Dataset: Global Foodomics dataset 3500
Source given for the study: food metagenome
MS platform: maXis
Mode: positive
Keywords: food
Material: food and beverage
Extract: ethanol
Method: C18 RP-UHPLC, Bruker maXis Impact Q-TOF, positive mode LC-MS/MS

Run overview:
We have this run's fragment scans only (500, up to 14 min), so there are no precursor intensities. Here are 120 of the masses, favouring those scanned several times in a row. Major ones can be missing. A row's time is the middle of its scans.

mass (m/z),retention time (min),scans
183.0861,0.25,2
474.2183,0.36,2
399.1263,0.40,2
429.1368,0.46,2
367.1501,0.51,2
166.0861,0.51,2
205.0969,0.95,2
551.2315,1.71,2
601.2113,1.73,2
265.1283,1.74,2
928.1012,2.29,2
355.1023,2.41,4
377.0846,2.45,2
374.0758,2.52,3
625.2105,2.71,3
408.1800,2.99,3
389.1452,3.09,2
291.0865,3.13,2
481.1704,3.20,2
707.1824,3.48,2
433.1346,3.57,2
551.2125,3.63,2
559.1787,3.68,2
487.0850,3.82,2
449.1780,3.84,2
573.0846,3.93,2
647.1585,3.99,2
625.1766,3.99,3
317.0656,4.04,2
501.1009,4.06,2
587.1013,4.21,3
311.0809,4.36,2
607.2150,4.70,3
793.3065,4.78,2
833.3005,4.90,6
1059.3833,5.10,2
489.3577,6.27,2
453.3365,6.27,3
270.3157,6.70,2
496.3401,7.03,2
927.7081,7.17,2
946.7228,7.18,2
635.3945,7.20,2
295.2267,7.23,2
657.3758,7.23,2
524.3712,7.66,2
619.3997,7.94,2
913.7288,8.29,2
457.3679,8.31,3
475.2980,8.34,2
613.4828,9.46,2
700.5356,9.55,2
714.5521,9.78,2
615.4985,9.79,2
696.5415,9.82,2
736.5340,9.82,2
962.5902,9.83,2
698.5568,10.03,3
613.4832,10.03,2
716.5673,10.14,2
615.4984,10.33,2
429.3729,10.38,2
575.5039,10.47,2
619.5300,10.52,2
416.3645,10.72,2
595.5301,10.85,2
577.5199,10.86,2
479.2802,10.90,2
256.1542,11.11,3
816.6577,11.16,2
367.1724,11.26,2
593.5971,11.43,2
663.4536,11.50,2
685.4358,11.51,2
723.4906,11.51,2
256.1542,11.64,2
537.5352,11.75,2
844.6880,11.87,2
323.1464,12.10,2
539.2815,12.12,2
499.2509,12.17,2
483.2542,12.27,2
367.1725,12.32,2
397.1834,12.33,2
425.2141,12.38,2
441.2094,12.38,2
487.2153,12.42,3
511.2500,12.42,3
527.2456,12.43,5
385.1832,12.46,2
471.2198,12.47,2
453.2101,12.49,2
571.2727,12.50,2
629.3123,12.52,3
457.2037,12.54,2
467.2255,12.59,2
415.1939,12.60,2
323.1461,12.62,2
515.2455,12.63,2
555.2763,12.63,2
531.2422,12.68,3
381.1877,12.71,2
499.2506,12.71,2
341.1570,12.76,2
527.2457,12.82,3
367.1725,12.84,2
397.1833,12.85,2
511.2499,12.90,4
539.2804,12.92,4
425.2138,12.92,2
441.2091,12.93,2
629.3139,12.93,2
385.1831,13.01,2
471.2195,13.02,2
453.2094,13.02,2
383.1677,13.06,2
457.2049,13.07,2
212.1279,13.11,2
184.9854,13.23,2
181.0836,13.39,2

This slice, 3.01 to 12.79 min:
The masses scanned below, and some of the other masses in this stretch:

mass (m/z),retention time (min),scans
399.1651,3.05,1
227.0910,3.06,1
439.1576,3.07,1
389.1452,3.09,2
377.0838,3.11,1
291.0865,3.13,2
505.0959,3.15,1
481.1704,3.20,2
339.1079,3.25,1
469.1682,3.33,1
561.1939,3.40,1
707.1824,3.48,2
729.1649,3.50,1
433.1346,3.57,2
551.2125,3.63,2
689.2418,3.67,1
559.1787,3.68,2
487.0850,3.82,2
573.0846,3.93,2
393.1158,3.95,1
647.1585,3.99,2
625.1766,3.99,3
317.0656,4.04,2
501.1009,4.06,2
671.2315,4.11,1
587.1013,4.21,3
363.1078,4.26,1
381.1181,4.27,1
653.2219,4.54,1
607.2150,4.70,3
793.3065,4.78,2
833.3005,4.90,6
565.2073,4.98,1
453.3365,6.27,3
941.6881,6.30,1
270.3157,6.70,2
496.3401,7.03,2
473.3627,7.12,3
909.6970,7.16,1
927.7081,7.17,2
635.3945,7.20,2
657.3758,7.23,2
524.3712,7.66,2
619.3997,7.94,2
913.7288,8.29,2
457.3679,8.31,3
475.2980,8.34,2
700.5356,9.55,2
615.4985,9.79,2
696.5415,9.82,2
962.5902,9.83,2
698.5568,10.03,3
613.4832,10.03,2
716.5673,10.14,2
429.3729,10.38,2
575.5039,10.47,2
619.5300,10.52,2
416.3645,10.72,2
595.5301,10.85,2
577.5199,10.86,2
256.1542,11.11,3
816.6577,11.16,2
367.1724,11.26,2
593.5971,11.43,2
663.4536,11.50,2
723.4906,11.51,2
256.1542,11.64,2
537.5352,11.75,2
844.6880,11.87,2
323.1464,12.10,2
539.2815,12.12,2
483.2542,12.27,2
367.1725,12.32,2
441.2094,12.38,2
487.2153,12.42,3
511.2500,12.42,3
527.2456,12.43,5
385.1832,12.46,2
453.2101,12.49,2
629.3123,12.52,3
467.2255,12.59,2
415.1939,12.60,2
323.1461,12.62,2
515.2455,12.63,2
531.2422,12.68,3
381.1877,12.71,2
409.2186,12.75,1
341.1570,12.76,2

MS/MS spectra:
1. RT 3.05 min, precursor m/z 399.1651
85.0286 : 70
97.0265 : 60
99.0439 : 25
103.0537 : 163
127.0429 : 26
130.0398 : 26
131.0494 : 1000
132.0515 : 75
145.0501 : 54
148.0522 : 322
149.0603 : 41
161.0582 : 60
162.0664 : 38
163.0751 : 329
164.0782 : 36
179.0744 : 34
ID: Ion C19H27O9+, likely [M+H]+ of C19H26O9; structure open. Confidence 0.92.
Peaks:
  163.0751 C10H11O2+
  149.0603 C9H9O2+
  148.0522 C9H8O2+•
  145.0501 C6H9O4+
  131.0494 C9H7O+
  103.0537 C8H7+
  85.0286 C4H5O2+

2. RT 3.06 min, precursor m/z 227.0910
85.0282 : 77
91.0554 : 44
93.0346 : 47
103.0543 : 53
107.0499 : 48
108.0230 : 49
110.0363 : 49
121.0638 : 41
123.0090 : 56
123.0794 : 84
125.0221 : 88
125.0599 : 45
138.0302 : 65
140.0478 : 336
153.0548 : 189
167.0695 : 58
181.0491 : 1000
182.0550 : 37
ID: Ion formula C11H15O5+; adduct and structure open. This scan alone may not settle the call. Confidence 0.93.
Peaks:
  181.0491 C9H9O4+ loss of C2H6O
  167.0695 C9H11O3+ loss of C2H4O2
  153.0548 C8H9O3+ loss of C3H6O2
  125.0599 C7H9O2+
  123.0794 C8H11O+
  121.0638 C8H9O+
  107.0499 C7H7O+
  103.0543 C8H7+
  85.0282 C4H5O2+

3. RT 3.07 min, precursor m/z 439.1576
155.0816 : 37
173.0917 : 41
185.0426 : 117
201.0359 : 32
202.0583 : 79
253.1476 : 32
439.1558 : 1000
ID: Ion formula C19H28NaO10+; adduct and structure open. This scan alone may not settle the call.

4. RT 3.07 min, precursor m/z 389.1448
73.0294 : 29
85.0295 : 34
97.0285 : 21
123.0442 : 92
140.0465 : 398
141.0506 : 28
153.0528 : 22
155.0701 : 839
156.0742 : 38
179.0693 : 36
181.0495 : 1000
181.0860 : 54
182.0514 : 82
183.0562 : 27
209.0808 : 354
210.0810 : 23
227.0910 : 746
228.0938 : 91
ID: [M+H]+ of C17H24O10; a weak lead is COc1cc(C(=O)CCOC2OC(CO)C(O)C(O)C2O)cc(OC)c1O or something close to it. Confidence 0.51.
Peaks:
  227.0910 C11H15O5+
  181.0860 C10H13O3+
  181.0495 C9H9O4+
  155.0701 C8H11O3+
  140.0465 C7H8O3+•
Ranked candidates for C17H24O10 [M+H]+:
  COc1cc(C(=O)CCOC2OC(CO)C(O)C(O)C2O)cc(OC)c1O: 0.22
  other: 0.78

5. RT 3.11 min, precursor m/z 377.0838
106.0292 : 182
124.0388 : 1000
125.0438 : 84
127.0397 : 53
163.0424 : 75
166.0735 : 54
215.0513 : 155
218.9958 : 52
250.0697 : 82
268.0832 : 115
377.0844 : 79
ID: Ion formula C16H18NaO9+; adduct and structure open. This scan alone may not settle the call. Much of the strong signal is not assigned to this ion.

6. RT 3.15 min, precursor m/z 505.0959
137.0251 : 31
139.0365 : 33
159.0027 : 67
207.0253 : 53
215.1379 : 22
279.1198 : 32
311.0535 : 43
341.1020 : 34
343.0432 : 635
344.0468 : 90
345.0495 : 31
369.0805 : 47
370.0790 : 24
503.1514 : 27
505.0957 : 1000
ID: Ion C21H22NaO13+, likely [M+Na]+ of C21H22O13; structure open. Confidence 0.93.
Peaks:
  505.0957 C21H22NaO13+ (precursor)
  369.0805 C16H17O10+
  343.0432 C15H12NaO8+
  341.1020 C19H17O6+
  207.0253 C8H8NaO5+
  139.0365 C5H8NaO3+
Ranked candidates for C21H22O13 [M+Na]+:
  O=C(Cc1c(O)cc(O)cc1OC(=O)c1ccc(O)c(O)c1)OC1OC(CO)C(O)C(O)C1O: 0.11
  other: 0.89

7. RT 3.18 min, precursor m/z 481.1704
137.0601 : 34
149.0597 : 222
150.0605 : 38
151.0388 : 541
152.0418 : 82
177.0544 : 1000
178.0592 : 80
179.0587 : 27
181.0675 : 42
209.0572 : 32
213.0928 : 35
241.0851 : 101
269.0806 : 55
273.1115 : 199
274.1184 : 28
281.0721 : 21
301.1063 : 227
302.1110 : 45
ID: Ion C23H29O11+, likely [M+H]+ of C23H28O11; structure open. Confidence 0.98.
Peaks:
  301.1063 C17H17O5+
  273.1115 C16H17O4+
  269.0806 C16H13O4+
  241.0851 C15H13O3+
  177.0544 C10H9O3+
  151.0388 C8H7O3+
  149.0597 C9H9O2+

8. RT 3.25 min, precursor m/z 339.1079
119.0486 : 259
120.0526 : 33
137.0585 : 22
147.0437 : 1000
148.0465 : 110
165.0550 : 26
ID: [M+H]+ of C16H18O8; a weak lead is 4-P-Coumaroylquinic acid, O=C(C=Cc1ccc(O)cc1)OC1C(O)CC(O)(C(=O)O)CC1O or something close to it. Confidence 0.58.
Peaks:
  147.0437 C9H7O2+
  119.0486 C8H7O+

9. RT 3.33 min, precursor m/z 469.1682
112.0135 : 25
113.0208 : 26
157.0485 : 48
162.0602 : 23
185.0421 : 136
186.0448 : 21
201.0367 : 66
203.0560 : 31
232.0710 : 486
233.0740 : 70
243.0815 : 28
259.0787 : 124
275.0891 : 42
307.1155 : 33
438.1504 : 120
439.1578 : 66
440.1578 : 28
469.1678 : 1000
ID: [M+Na]+ of C20H30O11; a weak lead is COc1cc(C=CCO)cc(OC)c1OC(CO)COC1OC(CO)C(O)C(O)C1O or something close to it. Confidence 0.63.
Peaks:
  469.1678 C20H30NaO11+ (precursor)
  439.1578 C19H28NaO10+ loss of CH2O
  438.1504 C19H27NaO10+•
  307.1155 C14H20NaO6+
  275.0891 C13H16NaO5+
  259.0787 C9H16NaO7+
  232.0710 C11H13NaO4+•
  201.0367 C6H10NaO6+
  185.0421 C6H10NaO5+
  157.0485 C7H9O4+
  113.0208 C3H6NaO3+

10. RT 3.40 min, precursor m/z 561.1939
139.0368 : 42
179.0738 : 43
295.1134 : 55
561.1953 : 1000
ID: Ion formula C26H34NaO12+; adduct and structure open. This scan alone may not settle the call.

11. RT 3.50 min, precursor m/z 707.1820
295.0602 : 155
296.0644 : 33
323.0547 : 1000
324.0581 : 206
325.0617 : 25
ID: Best ion formula, uncertain: C32H35O18+. Confidence 0.80.
Peaks:
  323.0547 C18H11O6+
  295.0602 C17H11O5+

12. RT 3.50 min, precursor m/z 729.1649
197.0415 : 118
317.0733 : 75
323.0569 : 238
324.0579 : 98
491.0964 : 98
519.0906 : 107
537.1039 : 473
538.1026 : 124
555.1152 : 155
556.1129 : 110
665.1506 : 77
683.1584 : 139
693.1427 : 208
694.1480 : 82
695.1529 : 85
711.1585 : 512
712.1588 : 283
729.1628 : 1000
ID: Best ion formula, uncertain: C32H34NaO18+.

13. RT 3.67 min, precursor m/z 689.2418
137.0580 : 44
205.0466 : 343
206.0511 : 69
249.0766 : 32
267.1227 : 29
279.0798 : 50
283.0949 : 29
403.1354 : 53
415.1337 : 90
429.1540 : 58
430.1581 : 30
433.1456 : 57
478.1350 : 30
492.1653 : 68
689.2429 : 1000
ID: Ion C32H42NaO15+, likely [M+Na]+ of C32H42O15; structure open. Confidence 0.77.
Peaks:
  689.2429 C32H42NaO15+ (precursor)
  433.1456 C20H26NaO9+
  429.1540 C23H25O8+
  403.1354 C19H24NaO8+
  283.0949 C15H16NaO4+
  279.0798 C21H11O+
  267.1227 C14H19O5+
  205.0466 C9H10NaO4+
Ranked candidates for C32H42O15 [M+Na]+:
  COc1cc(C(O)C(CO)Oc2c(OC)cc(C(O)C(CO)Oc3c(OC)cc(C(O)C(O)CO)cc3OC)cc2OC)ccc1O (in silico): 0.13
  other: 0.87

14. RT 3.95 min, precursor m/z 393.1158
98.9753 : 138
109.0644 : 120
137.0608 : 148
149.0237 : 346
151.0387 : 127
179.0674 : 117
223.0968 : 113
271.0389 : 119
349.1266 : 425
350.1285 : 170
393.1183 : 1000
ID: Best ion formula, uncertain: C17H22NaO9+. Confidence 0.76.
Peaks:
  393.1183 C17H22NaO9+ (precursor)
  349.1266 C16H22NaO7+ loss of CO2
  223.0968 C12H15O4+
  179.0674 C8H12NaO3+
  151.0387 C8H7O3+
  149.0237 C8H5O3+
  109.0644 C7H9O+

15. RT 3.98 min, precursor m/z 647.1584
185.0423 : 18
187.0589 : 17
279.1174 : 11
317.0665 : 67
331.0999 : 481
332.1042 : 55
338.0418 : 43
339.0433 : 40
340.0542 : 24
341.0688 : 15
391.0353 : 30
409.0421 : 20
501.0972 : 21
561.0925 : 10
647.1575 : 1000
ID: Ion C28H32NaO16+, likely [M+Na]+ of C28H32O16; structure open. Confidence 0.97. Likely class: Flavonoids.
Peaks:
  647.1575 C28H32NaO16+ (precursor)
  391.0353 C10H15O16+
  331.0999 C12H20NaO9+
Ranked candidates for C28H32O16 [M+Na]+:
  Isorhamnetin 3-O-neohesperidoside, COc1cc(-c2oc3cc(O)cc(O)c3c(=O)c2OC2OC(CO)C(O)C(O)C2OC2OC(C)C(O)C(O)C2O)ccc1O: 0.06
  7-O-Methylrutin, COc1cc(O)c2c(=O)c(OC3OC(COC4OC(C)C(O)C(O)C4O)C(O)C(O)C3O)c(-c3ccc(O)c(O)c3)oc2c1: 0.04
  other: 0.90

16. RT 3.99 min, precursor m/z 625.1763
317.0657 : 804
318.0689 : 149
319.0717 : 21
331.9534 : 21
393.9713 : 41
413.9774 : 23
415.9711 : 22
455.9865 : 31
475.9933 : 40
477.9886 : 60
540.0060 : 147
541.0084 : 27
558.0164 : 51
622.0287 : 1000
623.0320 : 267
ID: Comes out with scan 15, and the two masses fit one molecule, C28H32O16, as [M+Na]+ there and [M+H]+ here. So this ion is probably C28H33O16+.

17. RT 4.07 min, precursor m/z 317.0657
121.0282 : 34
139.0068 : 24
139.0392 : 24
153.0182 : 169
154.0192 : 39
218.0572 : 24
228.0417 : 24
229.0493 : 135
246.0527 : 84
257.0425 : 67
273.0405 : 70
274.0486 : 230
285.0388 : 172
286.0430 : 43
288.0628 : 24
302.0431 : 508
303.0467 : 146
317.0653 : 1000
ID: Ion formula C16H13O7+; adduct and structure open.

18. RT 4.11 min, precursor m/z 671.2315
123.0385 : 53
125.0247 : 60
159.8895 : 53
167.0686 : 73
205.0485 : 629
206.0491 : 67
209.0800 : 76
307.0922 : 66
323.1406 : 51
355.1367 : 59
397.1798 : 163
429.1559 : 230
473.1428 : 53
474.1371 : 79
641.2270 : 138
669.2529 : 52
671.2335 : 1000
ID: Best ion formula, uncertain: C32H40NaO14+. Confidence 0.62.
Peaks:
  671.2335 C32H40NaO14+ (precursor)
  474.1371 C20H26O13+•
  355.1367 C15H24NaO8+
  323.1406 C22H20NaO+
  205.0485 C11H9O4+
  167.0686 C7H12NaO3+

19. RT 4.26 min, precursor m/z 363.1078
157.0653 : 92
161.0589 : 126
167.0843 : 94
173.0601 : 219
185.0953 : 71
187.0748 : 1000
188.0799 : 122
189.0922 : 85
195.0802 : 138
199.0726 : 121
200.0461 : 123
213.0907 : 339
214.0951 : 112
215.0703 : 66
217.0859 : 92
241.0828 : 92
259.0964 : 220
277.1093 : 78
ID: Ion C18H19O8+, likely [M+H]+ of C18H18O8; structure open. Confidence 0.89.
Peaks:
  259.0964 C15H15O4+
  217.0859 C13H13O3+
  215.0703 C13H11O3+
  213.0907 C14H13O2+
  200.0461 C12H8O3+•
  195.0802 C14H11O+
  187.0748 C12H11O2+
  185.0953 C13H13O+
  173.0601 C11H9O2+
  161.0589 C10H9O2+
  157.0653 C11H9O+

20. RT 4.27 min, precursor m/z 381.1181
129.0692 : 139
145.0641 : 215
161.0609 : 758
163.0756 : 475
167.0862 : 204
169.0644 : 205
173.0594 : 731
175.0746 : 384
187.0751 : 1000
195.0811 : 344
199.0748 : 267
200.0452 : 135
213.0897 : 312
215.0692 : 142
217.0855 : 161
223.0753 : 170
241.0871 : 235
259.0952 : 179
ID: Ion C18H21O9+, likely [M+H]+ of C18H20O9; structure open. Confidence 0.76.
Peaks:
  223.0753 C15H11O2+
  217.0855 C13H13O3+
  215.0692 C13H11O3+
  199.0748 C13H11O2+
  195.0811 C14H11O+
  187.0751 C12H11O2+
  175.0746 C11H11O2+
  173.0594 C11H9O2+
  169.0644 C12H9O+
  167.0862 C13H11+
  163.0756 C10H11O2+
  145.0641 C10H9O+
  129.0692 C10H9+

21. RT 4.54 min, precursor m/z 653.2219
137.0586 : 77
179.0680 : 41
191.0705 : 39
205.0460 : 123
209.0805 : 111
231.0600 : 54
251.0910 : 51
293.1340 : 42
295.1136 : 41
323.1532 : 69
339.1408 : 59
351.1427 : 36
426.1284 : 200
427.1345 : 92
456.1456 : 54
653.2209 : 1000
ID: Tentative formulas, best first: C33H34N4NaO9+ 0.08. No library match.

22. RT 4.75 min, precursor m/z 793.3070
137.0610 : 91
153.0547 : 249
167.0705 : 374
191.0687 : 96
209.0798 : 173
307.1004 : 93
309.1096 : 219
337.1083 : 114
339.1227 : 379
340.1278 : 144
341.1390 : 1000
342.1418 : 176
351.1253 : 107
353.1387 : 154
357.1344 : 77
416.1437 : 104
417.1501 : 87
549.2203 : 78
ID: Fragments with one fitting formula: 167.0705 C9H11O3+, 153.0547 C8H9O3+. Formula: undetermined. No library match.

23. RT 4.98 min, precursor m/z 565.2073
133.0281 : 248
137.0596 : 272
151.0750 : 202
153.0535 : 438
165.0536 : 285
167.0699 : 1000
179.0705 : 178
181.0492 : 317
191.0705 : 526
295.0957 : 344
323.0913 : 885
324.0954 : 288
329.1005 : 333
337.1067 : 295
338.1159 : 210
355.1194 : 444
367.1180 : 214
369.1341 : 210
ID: Best ion formula, uncertain: C31H33O10+. Confidence 0.77.
Peaks:
  369.1341 C21H21O6+
  367.1180 C21H19O6+
  337.1067 C20H17O5+
  323.0913 C19H15O5+
  295.0957 C18H15O4+
  191.0705 C11H11O3+
  181.0492 C9H9O4+
  179.0705 C10H11O3+
  167.0699 C9H11O3+
  165.0536 C9H9O3+
  153.0535 C8H9O3+
  151.0750 C9H11O2+
  133.0281 C8H5O2+

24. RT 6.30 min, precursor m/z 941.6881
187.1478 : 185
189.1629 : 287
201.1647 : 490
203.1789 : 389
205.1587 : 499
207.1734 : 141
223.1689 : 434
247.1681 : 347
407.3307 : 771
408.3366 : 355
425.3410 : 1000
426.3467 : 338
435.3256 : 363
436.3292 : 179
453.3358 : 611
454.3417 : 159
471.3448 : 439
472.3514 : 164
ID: Formula: undetermined. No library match.

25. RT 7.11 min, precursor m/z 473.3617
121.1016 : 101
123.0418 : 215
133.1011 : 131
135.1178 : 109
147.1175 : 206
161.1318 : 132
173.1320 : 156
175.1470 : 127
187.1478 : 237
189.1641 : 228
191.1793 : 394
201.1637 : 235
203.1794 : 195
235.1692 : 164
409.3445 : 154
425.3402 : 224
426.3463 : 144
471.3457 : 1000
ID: Ion formula C30H49O4+; adduct and structure open. Confidence 1.00. Likely class: Prenol lipids.
Peaks:
  425.3402 C29H45O2+ loss of CH4O2
  235.1692 C15H23O2+
  203.1794 C15H23+
  201.1637 C15H21+
  191.1793 C14H23+
  189.1641 C14H21+
  187.1478 C14H19+
  173.1320 C13H17+
  161.1318 C12H17+
  147.1175 C11H15+
  133.1011 C10H13+
  121.1016 C9H13+

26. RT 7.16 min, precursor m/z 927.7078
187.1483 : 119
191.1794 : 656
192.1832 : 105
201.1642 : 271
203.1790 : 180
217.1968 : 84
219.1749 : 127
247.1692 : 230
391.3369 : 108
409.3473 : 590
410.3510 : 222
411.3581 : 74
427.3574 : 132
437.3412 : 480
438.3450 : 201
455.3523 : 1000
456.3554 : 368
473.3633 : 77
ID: Best ion formula, uncertain: C60H95O7+. Another ion of the same compound would help confirm this. Confidence 0.77.
Peaks:
  473.3633 C30H49O4+
  455.3523 C30H47O3+
  437.3412 C30H45O2+
  427.3574 C29H47O2+
  409.3473 C29H45O+
  391.3369 C29H43+
  247.1692 C16H23O2+
  219.1749 C15H23O+
  203.1790 C15H23+
  201.1642 C15H21+
  191.1794 C14H23+
  187.1483 C14H19+

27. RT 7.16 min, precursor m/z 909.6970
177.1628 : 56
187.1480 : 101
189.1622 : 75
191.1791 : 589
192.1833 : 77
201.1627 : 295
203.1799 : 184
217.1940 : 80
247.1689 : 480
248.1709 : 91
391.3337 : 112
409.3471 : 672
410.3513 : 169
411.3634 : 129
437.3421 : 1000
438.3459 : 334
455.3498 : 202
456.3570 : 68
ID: Best ion formula, uncertain: C60H93O6+. Confidence 0.86.
Peaks:
  437.3421 C30H45O2+
  409.3471 C29H45O+
  247.1689 C16H23O2+
  217.1940 C16H25+
  203.1799 C15H23+
  201.1627 C15H21+
  191.1791 C14H23+
  187.1480 C14H19+
  177.1628 C13H21+

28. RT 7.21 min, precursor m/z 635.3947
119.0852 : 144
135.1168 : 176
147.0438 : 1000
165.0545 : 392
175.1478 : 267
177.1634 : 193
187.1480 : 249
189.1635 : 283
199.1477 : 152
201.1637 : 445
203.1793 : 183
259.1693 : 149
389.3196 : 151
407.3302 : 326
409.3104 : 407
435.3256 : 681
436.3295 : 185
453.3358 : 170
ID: Ion C39H55O7+, likely [M+H]+ of C39H54O7; structure open. Confidence 0.98.
Peaks:
  453.3358 C30H45O3+
  435.3256 C30H43O2+
  409.3104 C28H41O2+
  407.3302 C29H43O+
  389.3196 C29H41+
  259.1693 C17H23O2+
  203.1793 C15H23+
  201.1637 C15H21+
  199.1477 C15H19+
  189.1635 C14H21+
  187.1480 C14H19+
  177.1634 C13H21+
  175.1478 C13H19+
  165.0545 C9H9O3+
  147.0438 C9H7O2+
  135.1168 C10H15+
  119.0852 C9H11+

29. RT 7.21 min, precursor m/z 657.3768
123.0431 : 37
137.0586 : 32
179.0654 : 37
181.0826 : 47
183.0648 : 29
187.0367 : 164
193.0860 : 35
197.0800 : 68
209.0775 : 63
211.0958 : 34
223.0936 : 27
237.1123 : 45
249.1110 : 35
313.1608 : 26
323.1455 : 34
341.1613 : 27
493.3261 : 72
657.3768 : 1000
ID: Elutes with scan 28, and together they fit one molecule, C39H54O7, as [M+H]+ there and [M+Na]+ here. That would make the ion C39H54NaO7+.
Peaks:
  657.3768 C39H54NaO7+ (precursor)
  323.1455 C15H24NaO6+
  249.1110 C14H17O4+
  223.0936 C10H16NaO4+
  211.0958 C11H15O4+
  197.0800 C10H13O4+
  193.0860 C11H13O3+
  187.0367 C9H8NaO3+
  183.0648 C9H11O4+
  181.0826 C8H14NaO3+

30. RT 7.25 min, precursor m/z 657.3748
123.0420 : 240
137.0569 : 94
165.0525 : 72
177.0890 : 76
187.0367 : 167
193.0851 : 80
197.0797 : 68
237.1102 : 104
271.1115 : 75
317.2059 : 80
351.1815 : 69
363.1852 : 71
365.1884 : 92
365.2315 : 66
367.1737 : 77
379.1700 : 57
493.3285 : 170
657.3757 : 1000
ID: Comes out with scan 28, and together they fit one molecule, C39H54O7, as [M+H]+ there and [M+Na]+ here. So this ion is probably C39H54NaO7+.
Peaks:
  657.3757 C39H54NaO7+ (precursor)
  493.3285 C30H46NaO4+
  367.1737 C17H28NaO7+
  365.2315 C21H33O5+
  365.1884 C25H26NaO+
  271.1115 C20H15O+
  197.0797 C10H13O4+
  193.0851 C11H13O3+
  187.0367 C9H8NaO3+
  177.0890 C9H14NaO2+
  165.0525 C7H10NaO3+

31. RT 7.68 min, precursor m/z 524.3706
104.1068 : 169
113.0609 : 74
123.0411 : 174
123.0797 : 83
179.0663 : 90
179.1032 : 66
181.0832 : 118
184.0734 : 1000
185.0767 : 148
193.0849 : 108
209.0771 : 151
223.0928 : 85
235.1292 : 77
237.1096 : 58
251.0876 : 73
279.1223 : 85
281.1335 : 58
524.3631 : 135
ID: Fragments are those of a lysophosphatidylcholine. Mass fits LPC 18:0, C26H54NO7P, as [M+H]+. Branching and the place of the chain on the backbone are not determined.
Peaks:
  193.0849 C11H13O3+
  184.0734 C5H15NO4P+
  123.0797 C8H11O+
  104.1068 C5H14NO+

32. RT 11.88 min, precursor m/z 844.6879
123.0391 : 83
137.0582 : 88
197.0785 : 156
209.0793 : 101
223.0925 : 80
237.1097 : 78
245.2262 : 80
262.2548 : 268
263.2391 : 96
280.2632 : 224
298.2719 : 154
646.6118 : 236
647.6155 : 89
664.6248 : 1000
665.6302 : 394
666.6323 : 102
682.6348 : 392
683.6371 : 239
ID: Ion C48H94NO10+, likely [M+H]+ of C48H93NO10; structure open. Confidence 0.92. Likely class: Sphingolipids. This scan alone may not settle the call.
Peaks:
  682.6348 C42H84NO5+
  664.6248 C42H82NO4+
  646.6118 C42H80NO3+
  280.2632 C18H34NO+
  245.2262 C18H29+

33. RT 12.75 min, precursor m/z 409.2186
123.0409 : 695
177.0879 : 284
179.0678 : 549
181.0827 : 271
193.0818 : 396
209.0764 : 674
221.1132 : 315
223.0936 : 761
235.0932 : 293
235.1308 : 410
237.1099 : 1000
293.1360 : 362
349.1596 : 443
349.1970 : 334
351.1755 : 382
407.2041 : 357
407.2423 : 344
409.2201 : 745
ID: Best ion formula, uncertain: C20H34NaO7+. This spectrum alone may not be enough to confirm it.

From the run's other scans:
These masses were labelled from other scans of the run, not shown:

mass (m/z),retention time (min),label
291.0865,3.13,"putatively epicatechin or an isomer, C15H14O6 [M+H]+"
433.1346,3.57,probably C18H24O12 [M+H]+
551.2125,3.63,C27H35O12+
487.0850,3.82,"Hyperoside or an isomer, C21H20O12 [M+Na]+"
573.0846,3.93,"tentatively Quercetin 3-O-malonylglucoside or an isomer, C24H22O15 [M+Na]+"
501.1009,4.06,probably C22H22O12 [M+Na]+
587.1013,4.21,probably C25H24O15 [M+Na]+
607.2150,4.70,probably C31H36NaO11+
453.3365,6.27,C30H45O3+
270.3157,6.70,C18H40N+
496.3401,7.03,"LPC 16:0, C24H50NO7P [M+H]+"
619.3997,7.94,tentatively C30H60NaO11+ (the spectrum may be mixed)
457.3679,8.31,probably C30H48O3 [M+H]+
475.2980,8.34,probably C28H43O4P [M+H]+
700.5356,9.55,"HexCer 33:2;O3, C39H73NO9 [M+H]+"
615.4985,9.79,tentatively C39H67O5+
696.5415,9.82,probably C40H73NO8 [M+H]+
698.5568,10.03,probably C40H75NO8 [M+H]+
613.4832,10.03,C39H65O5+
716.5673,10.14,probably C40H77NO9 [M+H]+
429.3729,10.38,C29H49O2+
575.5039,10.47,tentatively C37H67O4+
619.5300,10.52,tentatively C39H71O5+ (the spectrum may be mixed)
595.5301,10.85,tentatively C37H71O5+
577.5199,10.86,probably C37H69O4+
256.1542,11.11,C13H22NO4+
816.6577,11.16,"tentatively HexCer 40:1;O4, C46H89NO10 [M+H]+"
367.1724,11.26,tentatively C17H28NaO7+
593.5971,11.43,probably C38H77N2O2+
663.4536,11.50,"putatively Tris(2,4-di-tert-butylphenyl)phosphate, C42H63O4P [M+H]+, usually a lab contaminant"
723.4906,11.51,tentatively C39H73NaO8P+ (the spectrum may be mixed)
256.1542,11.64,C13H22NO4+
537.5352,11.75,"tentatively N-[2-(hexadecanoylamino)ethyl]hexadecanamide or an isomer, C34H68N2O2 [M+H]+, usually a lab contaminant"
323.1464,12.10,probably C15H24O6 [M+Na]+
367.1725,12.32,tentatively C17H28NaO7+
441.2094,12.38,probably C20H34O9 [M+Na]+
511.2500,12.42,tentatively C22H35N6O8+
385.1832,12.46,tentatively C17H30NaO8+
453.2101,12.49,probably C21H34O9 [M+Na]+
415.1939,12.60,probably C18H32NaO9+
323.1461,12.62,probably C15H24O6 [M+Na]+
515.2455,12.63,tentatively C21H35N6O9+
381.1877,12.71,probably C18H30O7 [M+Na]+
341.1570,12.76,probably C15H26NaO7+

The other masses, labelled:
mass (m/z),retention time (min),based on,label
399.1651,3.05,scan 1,probably C19H26O9 [M+H]+
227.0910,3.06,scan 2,probably C11H15O5+
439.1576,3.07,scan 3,probably C19H28NaO10+
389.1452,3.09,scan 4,"tentatively COc1cc(C(=O)CCOC2OC(CO)C(O)C(O)C2O)cc(OC)c1O or an isomer, C17H24O10 [M+H]+"
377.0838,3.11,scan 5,probably C16H18NaO9+ (the spectrum may be mixed)
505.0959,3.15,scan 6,probably C21H22O13 [M+Na]+
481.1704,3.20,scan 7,probably C23H28O11 [M+H]+
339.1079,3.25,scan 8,"tentatively 4-P-Coumaroylquinic acid or an isomer, C16H18O8 [M+H]+"
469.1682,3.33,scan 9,"tentatively COc1cc(C=CCO)cc(OC)c1OC(CO)COC1OC(CO)C(O)C(O)C1O or an isomer, C20H30O11 [M+Na]+"
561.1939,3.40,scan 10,probably C26H34NaO12+
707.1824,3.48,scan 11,tentatively C32H35O18+
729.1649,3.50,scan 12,tentatively C32H34NaO18+
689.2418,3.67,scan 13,probably C32H42O15 [M+Na]+
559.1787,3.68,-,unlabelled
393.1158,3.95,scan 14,tentatively C17H22NaO9+
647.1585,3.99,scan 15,probably C28H32O16 [M+Na]+
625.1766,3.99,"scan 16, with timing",probably [M+H]+ of the molecule that gives 647.1585 (C28H32O16)
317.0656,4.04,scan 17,probably C16H13O7+
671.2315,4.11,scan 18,tentatively C32H40NaO14+
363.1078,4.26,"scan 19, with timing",probably [M+H-H2O]+ of the molecule that gives 381.1181 (C18H20O9)
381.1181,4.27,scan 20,probably C18H20O9 [M+H]+
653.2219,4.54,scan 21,unlabelled
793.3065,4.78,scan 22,unlabelled
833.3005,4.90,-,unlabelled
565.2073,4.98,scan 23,tentatively C31H33O10+
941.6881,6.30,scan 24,unlabelled
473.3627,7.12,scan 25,C30H49O4+
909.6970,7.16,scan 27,tentatively C60H93O6+
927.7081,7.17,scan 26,tentatively C60H95O7+
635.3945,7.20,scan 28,probably C39H54O7 [M+H]+
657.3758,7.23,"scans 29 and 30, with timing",probably [M+Na]+ of the molecule that gives 635.3945 (C39H54O7)
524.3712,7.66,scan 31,"LPC 18:0, C26H54NO7P [M+H]+"
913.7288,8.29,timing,probably [2M+H]+ of the molecule that gives 457.3679 (C30H48O3)
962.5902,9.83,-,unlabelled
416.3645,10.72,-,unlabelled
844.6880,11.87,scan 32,probably C48H93NO10 [M+H]+
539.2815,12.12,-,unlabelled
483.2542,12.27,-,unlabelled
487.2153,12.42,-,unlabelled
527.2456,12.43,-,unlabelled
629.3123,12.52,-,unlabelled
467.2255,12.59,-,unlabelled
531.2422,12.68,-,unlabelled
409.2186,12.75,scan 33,tentatively C20H34NaO7+

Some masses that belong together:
- At 3.99 min, 2 masses probably come from one molecule, C28H32O16: 647.1585 [M+Na]+ and 625.1766 [M+H]+.
- At 4.27 min, 2 masses probably come from one molecule, C18H20O9: 381.1181 [M+H]+ and 363.1078 [M+H-H2O]+.
- At 7.20 min, 2 masses probably come from one molecule, C39H54O7: 635.3945 [M+H]+ and 657.3758 [M+Na]+.
- At 8.31 min, 2 masses probably come from one molecule, C30H48O3: 457.3679 [M+H]+ and 913.7288 [2M+H]+.